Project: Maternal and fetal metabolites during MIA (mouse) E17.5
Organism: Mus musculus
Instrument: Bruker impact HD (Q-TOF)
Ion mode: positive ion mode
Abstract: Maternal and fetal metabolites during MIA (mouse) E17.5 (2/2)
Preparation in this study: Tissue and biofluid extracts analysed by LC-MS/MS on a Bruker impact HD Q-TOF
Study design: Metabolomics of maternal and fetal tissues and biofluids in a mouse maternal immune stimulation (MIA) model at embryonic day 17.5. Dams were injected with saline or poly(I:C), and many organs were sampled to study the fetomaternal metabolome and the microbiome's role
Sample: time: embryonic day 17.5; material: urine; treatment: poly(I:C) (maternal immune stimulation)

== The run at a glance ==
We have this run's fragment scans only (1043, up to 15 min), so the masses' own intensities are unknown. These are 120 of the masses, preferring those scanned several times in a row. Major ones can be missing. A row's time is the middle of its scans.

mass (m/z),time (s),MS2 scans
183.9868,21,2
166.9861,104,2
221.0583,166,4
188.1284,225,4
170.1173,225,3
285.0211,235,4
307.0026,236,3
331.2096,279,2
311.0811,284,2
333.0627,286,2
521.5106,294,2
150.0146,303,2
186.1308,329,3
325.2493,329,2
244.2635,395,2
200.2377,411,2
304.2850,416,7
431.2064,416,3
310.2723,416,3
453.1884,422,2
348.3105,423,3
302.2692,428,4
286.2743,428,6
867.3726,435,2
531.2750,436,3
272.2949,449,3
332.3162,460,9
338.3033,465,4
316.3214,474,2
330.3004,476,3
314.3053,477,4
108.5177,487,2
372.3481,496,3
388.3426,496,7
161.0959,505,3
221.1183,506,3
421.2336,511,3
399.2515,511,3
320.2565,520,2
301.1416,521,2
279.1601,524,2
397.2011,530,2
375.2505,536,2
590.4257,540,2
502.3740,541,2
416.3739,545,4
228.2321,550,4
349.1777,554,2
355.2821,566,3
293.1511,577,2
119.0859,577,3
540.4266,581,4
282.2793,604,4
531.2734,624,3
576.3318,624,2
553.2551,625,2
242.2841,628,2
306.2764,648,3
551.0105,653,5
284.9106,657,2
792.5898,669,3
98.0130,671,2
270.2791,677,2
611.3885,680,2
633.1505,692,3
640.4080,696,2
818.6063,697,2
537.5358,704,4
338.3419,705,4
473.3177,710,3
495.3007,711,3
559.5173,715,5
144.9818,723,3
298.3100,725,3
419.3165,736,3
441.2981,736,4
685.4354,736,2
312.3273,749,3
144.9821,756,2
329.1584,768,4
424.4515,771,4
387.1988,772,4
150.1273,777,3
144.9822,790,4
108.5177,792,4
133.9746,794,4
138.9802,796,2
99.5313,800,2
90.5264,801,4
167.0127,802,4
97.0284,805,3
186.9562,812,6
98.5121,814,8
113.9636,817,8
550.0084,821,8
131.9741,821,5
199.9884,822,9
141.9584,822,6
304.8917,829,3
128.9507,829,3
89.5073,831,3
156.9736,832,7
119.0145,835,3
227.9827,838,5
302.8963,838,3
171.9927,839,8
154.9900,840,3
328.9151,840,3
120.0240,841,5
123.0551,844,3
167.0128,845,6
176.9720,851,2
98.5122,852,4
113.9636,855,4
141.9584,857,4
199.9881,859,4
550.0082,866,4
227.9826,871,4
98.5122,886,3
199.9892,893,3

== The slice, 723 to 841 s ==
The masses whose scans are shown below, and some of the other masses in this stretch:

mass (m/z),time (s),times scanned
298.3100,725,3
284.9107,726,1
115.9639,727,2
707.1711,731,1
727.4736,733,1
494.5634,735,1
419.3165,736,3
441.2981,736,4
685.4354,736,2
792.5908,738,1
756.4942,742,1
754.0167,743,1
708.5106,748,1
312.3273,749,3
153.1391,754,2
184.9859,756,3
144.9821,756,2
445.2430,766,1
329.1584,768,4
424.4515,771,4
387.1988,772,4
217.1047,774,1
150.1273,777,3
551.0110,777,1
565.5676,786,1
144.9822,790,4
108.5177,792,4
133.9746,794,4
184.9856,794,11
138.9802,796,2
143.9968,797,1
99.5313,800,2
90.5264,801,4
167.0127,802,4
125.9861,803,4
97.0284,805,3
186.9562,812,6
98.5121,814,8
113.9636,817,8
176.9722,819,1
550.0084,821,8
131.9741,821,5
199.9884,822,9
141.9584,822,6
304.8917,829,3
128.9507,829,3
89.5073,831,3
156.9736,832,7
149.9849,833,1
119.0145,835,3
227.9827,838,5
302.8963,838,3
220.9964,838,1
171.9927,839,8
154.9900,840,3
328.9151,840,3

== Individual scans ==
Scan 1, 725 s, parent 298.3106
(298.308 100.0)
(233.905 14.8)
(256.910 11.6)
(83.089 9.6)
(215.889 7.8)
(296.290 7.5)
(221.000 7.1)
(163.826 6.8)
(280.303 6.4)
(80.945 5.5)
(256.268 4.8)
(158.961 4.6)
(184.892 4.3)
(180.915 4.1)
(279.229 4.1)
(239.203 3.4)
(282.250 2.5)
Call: Tentative composition C19H40NO+.

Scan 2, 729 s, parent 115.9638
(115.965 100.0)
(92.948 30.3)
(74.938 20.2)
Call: Reads as inorganic or metal-containing ion. This scan alone may not settle the call. (p = 0.78)

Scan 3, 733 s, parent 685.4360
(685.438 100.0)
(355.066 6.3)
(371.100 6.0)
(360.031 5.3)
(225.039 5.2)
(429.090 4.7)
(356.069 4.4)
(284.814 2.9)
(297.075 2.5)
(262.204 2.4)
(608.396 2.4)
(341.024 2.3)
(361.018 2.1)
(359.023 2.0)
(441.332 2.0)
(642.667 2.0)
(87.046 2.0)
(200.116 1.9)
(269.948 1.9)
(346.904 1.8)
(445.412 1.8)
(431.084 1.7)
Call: Tentative composition C42H63NaO4P+. This ion alone may not settle the call.

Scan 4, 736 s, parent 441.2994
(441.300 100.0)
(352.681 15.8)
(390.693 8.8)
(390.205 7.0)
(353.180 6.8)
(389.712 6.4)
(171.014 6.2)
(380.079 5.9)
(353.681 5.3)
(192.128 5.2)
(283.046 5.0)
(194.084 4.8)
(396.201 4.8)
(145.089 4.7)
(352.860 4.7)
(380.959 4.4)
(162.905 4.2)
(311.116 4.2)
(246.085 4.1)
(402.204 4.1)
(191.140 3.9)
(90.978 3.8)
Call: Tentative composition C26H42NaO4+. This ion alone may not settle the call.

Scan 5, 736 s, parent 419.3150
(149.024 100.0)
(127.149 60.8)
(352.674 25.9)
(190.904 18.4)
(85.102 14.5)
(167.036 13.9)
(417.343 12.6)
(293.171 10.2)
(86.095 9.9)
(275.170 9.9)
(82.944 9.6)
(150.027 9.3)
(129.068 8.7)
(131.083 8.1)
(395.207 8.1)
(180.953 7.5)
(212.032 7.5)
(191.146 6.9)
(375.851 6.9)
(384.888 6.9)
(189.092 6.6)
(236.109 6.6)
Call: C26H43O4+; most likely C26H42O4 as [M+H]+. No structure assigned. (p = 0.80). Likely class: Benzene and substituted derivatives.
Peak assignments: 85.102: C6H13+; 127.149: C9H19+; 149.024: C8H5O3+; 189.092: C12H13O2+

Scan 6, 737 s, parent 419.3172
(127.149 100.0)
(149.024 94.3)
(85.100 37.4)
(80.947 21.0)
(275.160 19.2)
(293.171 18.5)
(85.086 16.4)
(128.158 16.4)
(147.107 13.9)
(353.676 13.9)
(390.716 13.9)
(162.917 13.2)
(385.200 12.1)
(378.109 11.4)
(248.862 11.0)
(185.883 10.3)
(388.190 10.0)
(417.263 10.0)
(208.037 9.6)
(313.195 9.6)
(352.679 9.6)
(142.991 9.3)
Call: The ion is C26H43O4+. (p = 0.96). Likely class: Benzene and substituted derivatives.
Peak assignments: 85.100: C6H13+; 127.149: C9H19+; 149.024: C8H5O3+
Ranked candidates for C26H42O4 [M+H]+: Diisononyl phthalate, CC(C)CCCCCCOC(=O)c1ccccc1C(=O)OCCCCCCC(C)C (0.22); Bis(3,5,5-trimethylhexyl) phthalate, CC(CCOC(=O)c1ccccc1C(=O)OCCC(C)CC(C)(C)C)CC(C)(C)C (0.06); Octyl decyl phthalate, CCCCCCCCCCOC(=O)c1ccccc1C(=O)OCCCCCCCC (0.05); bis(3,4,4-trimethylhexyl) benzene-1,2-dicarboxylate, CCC(C)(C)C(C)CCOC(=O)c1ccccc1C(=O)OCCC(C)C(C)(C)CC (0.04); bis(4,5-dimethylheptyl) benzene-1,2-dicarboxylate, CCC(C)C(C)CCCOC(=O)c1ccccc1C(=O)OCCCC(C)C(C)CC (0.03); none of these (0.60)

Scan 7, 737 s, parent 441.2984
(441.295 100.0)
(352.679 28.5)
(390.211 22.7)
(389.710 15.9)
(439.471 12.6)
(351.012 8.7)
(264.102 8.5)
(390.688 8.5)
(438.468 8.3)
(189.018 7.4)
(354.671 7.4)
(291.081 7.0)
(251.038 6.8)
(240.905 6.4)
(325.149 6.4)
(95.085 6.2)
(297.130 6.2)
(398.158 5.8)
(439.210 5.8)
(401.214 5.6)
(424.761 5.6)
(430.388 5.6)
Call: Elutes with scan 5, and the two masses fit one molecule, C26H42O4, as [M+H]+ there and [M+Na]+ here. So this ion is probably C26H42NaO4+.

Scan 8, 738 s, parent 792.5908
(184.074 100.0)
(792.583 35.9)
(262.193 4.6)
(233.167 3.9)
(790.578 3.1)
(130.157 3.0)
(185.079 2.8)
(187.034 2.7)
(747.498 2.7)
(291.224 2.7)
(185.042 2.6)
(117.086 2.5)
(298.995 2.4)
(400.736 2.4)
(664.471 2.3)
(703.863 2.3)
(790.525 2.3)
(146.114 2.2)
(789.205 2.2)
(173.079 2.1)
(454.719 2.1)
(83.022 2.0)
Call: Lipid: PC O-38:6 (C46H82NO7P, [M+H]+). Sum composition; the individual chains are not resolved.

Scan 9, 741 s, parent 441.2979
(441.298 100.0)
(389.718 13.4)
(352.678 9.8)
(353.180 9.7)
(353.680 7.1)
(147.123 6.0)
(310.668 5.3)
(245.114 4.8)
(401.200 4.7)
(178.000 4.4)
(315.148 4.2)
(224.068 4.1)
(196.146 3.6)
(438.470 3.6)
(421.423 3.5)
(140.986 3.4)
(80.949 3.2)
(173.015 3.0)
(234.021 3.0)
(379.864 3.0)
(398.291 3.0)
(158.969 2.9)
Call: Appears at about the same time as scan 5, and the two masses fit one molecule, C26H42O4, as [M+H]+ there and [M+Na]+ here. That would make the ion C26H42NaO4+.

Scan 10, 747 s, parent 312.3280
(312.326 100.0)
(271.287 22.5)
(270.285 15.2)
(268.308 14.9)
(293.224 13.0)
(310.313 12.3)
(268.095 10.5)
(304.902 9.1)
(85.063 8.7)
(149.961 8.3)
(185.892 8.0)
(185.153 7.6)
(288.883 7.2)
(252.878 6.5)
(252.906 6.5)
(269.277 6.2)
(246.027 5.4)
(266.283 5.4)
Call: Tentative composition C20H42NO+. This scan alone may not settle the call.

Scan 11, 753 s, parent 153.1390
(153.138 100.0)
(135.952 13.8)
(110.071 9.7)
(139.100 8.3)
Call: Tentative composition C9H17N2+. This scan alone may not settle the call.

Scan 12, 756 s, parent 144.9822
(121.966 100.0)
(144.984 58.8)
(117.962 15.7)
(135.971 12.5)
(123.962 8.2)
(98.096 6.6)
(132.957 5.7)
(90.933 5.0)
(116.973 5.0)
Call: Reads as inorganic or metal-containing ion. This scan alone may not settle the call. (p = 0.61)

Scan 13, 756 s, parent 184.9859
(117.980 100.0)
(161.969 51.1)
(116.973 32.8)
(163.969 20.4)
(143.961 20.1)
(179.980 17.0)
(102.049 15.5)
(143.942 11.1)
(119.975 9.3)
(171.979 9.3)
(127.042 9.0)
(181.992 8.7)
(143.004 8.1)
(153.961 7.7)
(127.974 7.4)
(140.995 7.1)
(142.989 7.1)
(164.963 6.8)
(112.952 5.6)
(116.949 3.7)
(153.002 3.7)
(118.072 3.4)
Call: Reads as inorganic or metal-containing ion. (p = 0.80)

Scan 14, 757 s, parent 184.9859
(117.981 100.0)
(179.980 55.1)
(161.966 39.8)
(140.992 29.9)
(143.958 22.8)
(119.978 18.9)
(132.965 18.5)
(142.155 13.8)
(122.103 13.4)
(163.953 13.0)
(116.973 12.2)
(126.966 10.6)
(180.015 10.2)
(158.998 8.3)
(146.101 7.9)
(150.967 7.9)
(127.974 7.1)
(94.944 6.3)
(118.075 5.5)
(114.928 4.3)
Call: Reads as inorganic or metal-containing ion. (p = 0.80)

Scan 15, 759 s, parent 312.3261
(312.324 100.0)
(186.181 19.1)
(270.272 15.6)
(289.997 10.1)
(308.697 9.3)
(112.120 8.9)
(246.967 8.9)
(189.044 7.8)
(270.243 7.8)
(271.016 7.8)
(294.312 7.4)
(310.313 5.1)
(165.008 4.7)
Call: Tentative composition C20H42NO+. This scan alone may not settle the call.

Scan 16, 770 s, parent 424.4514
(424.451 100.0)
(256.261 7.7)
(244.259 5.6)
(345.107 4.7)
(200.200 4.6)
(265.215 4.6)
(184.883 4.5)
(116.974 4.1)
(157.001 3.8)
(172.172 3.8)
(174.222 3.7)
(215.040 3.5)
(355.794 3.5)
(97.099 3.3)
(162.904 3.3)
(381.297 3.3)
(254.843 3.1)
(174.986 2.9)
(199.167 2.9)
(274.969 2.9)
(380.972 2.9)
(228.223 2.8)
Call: Tentative composition C28H58NO+.

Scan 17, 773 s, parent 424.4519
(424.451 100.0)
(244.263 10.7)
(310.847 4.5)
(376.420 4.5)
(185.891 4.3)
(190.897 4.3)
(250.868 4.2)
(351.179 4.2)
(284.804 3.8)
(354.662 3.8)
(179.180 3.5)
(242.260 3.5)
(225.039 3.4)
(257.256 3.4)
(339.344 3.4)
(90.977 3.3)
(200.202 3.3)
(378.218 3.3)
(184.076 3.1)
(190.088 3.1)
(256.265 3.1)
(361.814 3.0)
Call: No annotation.

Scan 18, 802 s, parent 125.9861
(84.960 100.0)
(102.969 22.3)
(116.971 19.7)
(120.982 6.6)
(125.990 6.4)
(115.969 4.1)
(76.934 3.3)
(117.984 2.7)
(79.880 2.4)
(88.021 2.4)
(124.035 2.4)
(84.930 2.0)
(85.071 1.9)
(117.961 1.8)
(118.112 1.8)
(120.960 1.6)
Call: Reads as inorganic or metal-containing ion. (p = 0.80)

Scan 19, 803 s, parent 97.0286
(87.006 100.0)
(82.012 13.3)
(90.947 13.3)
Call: C5H5O2+; most likely C5H4O2 as [M+H]+. No structure assigned. Some main peaks are unassigned, so the spectrum may be mixed.

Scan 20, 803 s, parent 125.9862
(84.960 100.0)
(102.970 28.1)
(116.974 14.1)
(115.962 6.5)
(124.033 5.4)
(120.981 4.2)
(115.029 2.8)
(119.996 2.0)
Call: Reads as inorganic or metal-containing ion. (p = 0.80)

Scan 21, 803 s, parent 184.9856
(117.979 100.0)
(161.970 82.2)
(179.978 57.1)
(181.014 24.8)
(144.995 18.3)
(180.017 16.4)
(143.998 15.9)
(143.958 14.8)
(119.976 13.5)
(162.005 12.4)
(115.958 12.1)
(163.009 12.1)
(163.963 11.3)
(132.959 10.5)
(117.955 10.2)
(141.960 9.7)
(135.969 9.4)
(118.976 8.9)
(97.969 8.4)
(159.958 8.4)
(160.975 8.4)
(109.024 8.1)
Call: Reads as inorganic or metal-containing ion. This scan alone may not settle the call. (p = 0.78)

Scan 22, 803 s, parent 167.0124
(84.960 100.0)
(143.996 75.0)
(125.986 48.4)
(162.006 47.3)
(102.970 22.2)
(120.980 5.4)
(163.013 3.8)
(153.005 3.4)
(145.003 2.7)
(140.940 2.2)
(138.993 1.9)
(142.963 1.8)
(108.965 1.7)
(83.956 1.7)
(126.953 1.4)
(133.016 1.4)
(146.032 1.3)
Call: Reads as inorganic or metal-containing ion. (p = 0.80)

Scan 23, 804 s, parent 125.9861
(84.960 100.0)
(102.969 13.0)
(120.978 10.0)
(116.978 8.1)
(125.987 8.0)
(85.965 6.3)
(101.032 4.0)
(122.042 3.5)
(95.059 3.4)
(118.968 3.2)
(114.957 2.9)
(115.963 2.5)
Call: Likely calcium adduct ion: CaC3H4NO2+. (p = 0.65)

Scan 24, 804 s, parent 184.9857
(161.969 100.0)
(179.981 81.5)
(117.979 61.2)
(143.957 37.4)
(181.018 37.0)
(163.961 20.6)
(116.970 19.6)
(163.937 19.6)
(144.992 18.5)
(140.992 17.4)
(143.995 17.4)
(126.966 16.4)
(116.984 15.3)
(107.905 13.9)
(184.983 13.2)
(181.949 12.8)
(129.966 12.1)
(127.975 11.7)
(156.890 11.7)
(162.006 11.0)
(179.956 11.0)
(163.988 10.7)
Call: Reads as inorganic or metal-containing ion. This scan alone may not settle the call. (p = 0.78)

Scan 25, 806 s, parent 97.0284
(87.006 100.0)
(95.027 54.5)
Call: Tentative composition C5H5O2+. This scan alone may not settle the call.

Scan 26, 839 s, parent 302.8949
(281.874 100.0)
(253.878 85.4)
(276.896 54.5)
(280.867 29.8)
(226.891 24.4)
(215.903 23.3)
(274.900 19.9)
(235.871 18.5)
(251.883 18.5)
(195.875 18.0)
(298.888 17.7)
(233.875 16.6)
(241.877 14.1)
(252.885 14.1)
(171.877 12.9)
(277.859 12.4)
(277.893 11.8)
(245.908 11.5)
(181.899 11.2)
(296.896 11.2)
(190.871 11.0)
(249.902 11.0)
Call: Neutral losses: CO to 274.900.

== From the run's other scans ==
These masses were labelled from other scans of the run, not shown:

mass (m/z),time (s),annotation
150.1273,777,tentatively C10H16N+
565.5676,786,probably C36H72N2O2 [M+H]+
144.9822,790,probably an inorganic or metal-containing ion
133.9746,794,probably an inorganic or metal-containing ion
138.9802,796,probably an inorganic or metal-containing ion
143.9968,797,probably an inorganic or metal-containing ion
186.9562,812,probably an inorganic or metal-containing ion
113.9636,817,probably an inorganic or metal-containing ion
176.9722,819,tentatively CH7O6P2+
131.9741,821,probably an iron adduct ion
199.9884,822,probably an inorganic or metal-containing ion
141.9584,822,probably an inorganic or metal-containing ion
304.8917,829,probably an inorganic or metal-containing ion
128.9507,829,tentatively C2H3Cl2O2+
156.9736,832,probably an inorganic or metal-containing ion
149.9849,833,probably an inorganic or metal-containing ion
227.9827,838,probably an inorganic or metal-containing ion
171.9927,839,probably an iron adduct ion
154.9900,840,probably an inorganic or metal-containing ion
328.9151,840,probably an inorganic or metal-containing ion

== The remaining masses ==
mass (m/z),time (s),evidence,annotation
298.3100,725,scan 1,tentatively C19H40NO+
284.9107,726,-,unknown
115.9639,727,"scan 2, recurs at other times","probably an inorganic or metal-containing ion (perhaps background, or a peak's tail)"
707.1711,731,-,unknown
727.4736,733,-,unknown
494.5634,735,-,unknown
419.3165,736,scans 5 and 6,probably C26H42O4 [M+H]+
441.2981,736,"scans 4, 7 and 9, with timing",probably [M+Na]+ of the molecule that gives 419.3165 (C26H42O4)
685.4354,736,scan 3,tentatively C42H63NaO4P+
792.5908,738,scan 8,"PC O-38:6, C46H82NO7P [M+H]+"
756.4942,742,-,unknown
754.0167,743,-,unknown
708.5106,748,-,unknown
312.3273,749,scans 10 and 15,tentatively C20H42NO+
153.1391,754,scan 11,tentatively C9H17N2+
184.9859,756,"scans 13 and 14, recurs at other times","probably an inorganic or metal-containing ion (perhaps background, or a peak's tail)"
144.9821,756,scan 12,probably an inorganic or metal-containing ion
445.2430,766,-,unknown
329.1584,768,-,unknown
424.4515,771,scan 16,tentatively C28H58NO+
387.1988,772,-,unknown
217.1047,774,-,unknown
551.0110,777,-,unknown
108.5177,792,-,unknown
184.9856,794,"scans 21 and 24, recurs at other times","probably an inorganic or metal-containing ion (perhaps background, or a peak's tail)"
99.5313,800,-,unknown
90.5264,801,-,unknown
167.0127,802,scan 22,probably an inorganic or metal-containing ion
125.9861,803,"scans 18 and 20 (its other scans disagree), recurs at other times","probably an inorganic or metal-containing ion (perhaps background, or a peak's tail)"
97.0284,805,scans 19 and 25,probably C5H4O2 [M+H]+ (the spectrum may be mixed)
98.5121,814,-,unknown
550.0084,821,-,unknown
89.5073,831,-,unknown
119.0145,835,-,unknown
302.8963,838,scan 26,unknown
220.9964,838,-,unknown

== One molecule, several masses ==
- At 736 s, 2 masses probably come from one molecule, C26H42O4: 419.3165 [M+H]+ and 441.2981 [M+Na]+.